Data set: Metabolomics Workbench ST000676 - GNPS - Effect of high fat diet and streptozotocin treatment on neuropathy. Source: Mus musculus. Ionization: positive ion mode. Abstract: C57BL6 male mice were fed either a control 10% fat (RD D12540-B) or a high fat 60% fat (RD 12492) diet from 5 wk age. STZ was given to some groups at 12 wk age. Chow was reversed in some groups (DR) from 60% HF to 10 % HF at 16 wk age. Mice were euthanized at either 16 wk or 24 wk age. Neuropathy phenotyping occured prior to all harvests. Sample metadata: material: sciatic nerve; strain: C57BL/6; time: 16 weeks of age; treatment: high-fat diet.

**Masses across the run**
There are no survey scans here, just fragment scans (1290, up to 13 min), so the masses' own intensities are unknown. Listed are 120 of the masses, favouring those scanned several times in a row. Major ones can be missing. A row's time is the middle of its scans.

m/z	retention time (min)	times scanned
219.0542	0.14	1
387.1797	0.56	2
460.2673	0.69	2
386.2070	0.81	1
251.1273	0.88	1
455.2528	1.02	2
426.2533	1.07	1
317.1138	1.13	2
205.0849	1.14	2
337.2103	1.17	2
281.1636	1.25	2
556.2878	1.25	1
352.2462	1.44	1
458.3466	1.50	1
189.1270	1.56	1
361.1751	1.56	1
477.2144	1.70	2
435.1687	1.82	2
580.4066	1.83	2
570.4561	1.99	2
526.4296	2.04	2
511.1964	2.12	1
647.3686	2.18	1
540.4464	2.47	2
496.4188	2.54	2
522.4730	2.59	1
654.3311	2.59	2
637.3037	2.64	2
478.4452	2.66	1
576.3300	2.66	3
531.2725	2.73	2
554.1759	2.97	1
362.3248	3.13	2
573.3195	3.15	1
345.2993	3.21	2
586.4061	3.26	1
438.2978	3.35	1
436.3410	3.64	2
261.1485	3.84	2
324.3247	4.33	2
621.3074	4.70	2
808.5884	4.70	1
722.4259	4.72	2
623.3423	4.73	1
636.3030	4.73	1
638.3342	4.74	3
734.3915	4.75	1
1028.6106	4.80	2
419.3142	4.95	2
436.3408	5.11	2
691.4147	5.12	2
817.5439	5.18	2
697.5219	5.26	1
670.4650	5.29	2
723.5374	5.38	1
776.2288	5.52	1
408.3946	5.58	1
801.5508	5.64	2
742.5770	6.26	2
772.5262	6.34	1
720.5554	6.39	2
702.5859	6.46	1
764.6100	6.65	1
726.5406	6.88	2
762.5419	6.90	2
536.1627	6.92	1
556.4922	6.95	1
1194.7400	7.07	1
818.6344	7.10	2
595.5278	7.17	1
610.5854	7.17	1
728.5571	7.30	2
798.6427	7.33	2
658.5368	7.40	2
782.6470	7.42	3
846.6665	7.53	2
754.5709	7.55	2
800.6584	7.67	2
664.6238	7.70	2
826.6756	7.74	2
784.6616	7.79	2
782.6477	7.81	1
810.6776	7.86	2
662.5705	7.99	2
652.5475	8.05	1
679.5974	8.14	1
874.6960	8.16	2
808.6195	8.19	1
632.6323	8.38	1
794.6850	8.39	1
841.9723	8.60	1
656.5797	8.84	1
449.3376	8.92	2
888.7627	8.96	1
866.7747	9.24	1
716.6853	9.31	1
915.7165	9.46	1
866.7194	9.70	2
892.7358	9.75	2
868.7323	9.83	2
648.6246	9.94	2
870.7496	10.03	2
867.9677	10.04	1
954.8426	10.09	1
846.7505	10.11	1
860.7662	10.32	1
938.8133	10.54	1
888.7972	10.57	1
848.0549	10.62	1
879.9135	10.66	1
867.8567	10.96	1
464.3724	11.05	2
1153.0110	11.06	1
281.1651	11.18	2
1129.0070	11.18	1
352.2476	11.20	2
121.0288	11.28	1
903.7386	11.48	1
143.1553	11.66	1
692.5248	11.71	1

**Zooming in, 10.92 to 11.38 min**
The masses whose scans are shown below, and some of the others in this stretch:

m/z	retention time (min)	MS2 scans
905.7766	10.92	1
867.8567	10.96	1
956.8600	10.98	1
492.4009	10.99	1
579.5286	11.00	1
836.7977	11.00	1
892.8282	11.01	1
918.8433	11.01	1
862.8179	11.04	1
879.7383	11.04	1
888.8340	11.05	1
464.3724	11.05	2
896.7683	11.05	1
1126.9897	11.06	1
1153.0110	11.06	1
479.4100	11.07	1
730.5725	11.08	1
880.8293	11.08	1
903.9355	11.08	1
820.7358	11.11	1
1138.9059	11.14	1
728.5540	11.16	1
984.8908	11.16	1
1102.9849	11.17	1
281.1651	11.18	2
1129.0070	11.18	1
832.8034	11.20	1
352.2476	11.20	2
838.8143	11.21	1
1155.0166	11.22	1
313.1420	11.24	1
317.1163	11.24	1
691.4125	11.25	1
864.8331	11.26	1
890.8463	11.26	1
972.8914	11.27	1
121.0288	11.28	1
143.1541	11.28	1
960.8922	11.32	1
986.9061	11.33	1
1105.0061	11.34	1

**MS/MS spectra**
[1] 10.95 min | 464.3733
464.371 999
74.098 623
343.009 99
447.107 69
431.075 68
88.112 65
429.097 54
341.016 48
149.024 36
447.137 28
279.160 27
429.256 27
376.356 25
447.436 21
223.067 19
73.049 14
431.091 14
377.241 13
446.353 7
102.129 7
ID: Best ion formula, uncertain: C28H50NO4+. This scan alone may not settle the call.

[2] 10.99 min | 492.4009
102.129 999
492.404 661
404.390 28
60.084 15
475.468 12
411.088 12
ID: Best ion formula, uncertain: C30H54NO4+. This scan alone may not settle the call.

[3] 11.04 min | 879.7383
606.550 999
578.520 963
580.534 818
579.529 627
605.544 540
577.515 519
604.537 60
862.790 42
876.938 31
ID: Best ion formula, uncertain: C57H99O6+. Another ion of the same compound would help confirm this.

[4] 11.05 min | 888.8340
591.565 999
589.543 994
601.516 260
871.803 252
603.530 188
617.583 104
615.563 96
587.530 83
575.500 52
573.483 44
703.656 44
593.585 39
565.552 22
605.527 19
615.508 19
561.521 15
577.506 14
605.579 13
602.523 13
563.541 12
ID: The ion is C57H110NO5+.

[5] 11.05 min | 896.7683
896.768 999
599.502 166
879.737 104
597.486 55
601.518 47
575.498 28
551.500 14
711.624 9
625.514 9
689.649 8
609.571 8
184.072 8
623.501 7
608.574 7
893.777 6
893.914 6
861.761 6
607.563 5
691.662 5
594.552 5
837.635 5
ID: triacylglycerol; TG 54:6; C57H98O6; [M+NH4]+.
Annotated peaks:
- 551.500 C35H67O4+
- 597.486 C39H65O4+
- 599.502 C39H67O4+
- 601.518 C39H69O4+
- 608.574 C42H74NO+
- 623.501 C41H67O4+
- 711.624 C47H83O4+
- 896.768 C57H102NO6+ precursor

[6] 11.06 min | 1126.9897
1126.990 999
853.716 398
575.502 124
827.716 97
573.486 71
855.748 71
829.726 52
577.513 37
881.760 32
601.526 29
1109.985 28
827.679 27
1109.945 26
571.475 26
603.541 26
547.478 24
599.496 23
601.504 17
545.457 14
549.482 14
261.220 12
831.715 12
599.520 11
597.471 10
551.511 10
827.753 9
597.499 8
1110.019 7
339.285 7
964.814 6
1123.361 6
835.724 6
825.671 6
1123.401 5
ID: Best ion formula, uncertain: C71H132NO8+. (p = 0.67). Class: Glycerolipids.
Annotated peaks:
- 827.679 C52H91O7+
- 827.716 C53H95O6+
- 829.726 C53H97O6+
- 853.716 C54H95NO6+•
- 855.748 C55H99O6+
- 881.760 C57H101O6+
- 1126.990 C71H132NO8+ precursor

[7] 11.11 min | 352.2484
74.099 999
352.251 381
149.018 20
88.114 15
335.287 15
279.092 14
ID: Best ion formula, uncertain: C20H34NO4+. This scan alone may not settle the call.

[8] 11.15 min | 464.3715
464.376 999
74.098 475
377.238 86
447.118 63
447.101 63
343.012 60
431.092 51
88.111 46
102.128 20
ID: Best ion formula, uncertain: C28H50NO4+. This scan alone may not settle the call.

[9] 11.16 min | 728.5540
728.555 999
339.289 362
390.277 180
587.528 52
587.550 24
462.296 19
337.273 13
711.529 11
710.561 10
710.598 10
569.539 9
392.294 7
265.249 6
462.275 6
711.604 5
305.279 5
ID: Ion C41H79NO7P+, likely [M+H]+ of C41H78NO7P; structure open. (p = 0.89). Class: Glycerophospholipids.
Annotated peaks:
- 339.289 C21H39O3+
- 462.296 C23H45NO6P+
- 587.550 C36H76O3P+
- 728.555 C41H79NO7P+ precursor

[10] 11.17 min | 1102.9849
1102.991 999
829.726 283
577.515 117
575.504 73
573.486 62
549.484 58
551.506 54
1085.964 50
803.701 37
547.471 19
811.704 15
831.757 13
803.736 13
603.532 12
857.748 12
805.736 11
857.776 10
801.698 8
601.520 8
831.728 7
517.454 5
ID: Best ion formula, uncertain: C69H132NO8+. (p = 0.67).
Annotated peaks:
- 803.701 C50H93NO6+•
- 811.704 C49H95O8+
- 829.726 C53H97O6+
- 1085.964 C69H129O8+ loss of NH3
- 1102.991 C69H132NO8+ precursor

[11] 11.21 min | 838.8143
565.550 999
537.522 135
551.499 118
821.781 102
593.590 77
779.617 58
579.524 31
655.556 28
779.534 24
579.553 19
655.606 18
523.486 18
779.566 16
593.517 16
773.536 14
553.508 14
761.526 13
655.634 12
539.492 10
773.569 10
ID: The ion is C53H108NO5+. This scan alone may not settle the call.

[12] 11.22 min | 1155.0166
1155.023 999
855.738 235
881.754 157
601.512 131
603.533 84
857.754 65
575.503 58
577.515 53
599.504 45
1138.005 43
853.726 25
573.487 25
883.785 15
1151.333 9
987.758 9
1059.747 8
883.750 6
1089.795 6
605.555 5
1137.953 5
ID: Ion C73H136NO8+, likely [M+NH4]+ of C73H132O8; structure open. (p = 0.99). Class: Glycerolipids.
Candidates for C73H132O8 [M+NH4]+, with the chance of each:
- CCCCCC=CCC=CCCCCCCCC(=O)OCC(COC(=O)CCCCCCCC=CCC=CCCCCC)OC(=O)CCCCCCCC(CCCCCCCCC)OC(=O)CCCCCCCCCCCCCCC 0.22
- CCCCCC=CCC=CCCCCCCCC(=O)OCC(COC(=O)CCCCCCCC=CCC=CCCCCC)OC(=O)CCCCCC(CCCCCCCCCCC)OC(=O)CCCCCCCCCCCCCCC 0.18
- CCCCCC=CCC=CCCCCCCCC(=O)OCC(COC(=O)CCCCCCCC=CCC=CCCCCC)OC(=O)CCCC(CCCCCCCCCCCCC)OC(=O)CCCCCCCCCCCCCCC 0.13
- not listed 0.47
Annotated peaks:
- 853.726 C55H97O6+
- 855.738 C55H99O6+
- 857.754 C55H101O6+
- 881.754 C57H101O6+
- 1138.005 C73H133O8+ loss of NH3
- 1155.023 C73H136NO8+ precursor

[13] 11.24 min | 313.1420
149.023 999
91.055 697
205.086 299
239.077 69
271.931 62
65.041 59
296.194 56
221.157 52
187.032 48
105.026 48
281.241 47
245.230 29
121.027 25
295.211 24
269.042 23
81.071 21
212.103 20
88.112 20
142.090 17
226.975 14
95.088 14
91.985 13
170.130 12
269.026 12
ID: [M+H]+ of C19H20O4; probably Benzyl butyl phthalate, CCCCOC(=O)c1ccccc1C(=O)OCc1ccccc1 or a near isomer. This scan alone may not settle the call. (p = 0.84).
Annotated peaks:
- 91.055 C7H7+
- 149.023 C8H5O3+
- 205.086 C12H13O3+

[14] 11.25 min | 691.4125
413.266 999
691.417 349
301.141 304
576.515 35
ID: Best ion formula, uncertain: C40H60NaO8+. This scan alone may not settle the call. (p = 0.86).
Annotated peaks:
- 301.141 C16H22NaO4+
- 691.417 C40H60NaO8+ precursor

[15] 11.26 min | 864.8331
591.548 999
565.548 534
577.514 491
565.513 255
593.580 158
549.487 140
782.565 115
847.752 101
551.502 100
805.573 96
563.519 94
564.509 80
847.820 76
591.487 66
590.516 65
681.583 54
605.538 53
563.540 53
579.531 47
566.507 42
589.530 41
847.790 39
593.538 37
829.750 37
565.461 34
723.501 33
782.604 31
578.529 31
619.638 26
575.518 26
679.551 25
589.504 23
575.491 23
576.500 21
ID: Best ion formula, uncertain: C55H110NO5+. This scan alone may not settle the call.

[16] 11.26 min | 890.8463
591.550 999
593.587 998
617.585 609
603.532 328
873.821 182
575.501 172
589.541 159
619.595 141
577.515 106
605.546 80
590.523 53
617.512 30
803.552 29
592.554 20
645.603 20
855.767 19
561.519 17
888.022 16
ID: Best ion formula, uncertain: C57H112NO5+. (p = 0.56).
Annotated peaks:
- 589.541 C38H71NO3+•
- 593.587 C39H77O3+
- 617.585 C41H77O3+
- 873.821 C57H109O5+ loss of NH3

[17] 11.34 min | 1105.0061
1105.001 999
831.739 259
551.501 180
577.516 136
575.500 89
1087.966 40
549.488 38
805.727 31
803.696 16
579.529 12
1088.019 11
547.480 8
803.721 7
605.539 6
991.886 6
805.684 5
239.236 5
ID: Tentative: *OCCCCCCCCCCCCCCCC(=O)OCC(CO*)O* with * = 3 chains, 50:1 in total (C69H130O8, [M+NH4]+). Sum composition; the individual chains are not resolved.
Annotated peaks:
- 239.236 C16H31O+
- 831.739 C53H99O6+
- 1105.001 C69H134NO8+ precursor

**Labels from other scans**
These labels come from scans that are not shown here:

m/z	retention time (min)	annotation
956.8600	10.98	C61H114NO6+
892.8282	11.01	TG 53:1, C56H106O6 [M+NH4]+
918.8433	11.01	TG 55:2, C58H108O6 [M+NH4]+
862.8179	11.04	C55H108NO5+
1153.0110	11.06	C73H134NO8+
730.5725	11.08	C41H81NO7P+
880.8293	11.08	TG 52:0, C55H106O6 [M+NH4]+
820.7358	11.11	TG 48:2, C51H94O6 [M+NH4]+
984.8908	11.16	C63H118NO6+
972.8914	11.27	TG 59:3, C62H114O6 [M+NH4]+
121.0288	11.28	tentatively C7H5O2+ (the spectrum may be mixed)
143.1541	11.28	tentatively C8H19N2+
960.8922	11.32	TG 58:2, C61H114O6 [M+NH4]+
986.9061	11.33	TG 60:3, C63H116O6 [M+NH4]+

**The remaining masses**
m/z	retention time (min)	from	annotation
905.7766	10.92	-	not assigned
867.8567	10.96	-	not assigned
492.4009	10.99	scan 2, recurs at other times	tentatively C30H54NO4+ (perhaps background, or a peak's tail)
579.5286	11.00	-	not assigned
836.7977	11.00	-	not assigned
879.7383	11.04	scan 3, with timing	probably [M+H]+ of the molecule that gives 896.7683 (TG 54:6)
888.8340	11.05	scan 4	probably C57H110NO5+
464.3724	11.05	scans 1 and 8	tentatively C28H50NO4+
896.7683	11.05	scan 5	TG 54:6, C57H98O6 [M+NH4]+
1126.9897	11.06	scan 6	tentatively C71H132NO8+
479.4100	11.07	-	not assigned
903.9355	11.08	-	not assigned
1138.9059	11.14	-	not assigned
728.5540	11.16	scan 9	probably C41H78NO7P [M+H]+
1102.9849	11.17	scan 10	tentatively C69H132NO8+
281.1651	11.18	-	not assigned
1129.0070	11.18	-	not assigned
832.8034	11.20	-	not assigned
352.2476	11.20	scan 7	tentatively C20H34NO4+
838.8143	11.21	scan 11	probably C53H108NO5+
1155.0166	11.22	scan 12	probably C73H132O8 [M+NH4]+
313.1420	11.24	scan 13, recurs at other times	likely Benzyl butyl phthalate or an isomer, C19H20O4 [M+H]+, usually a lab contaminant (perhaps background, or a peak's tail)
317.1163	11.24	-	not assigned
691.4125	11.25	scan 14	tentatively C40H60NaO8+
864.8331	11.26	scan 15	tentatively C55H110NO5+
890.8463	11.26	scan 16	tentatively C57H112NO5+
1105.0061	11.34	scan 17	probably C69H130O8 [M+NH4]+

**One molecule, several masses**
- At 11.05 min, 2 masses probably come from one molecule, TG 54:6 (C57H98O6): 896.7683 [M+NH4]+ and 879.7383 [M+H]+.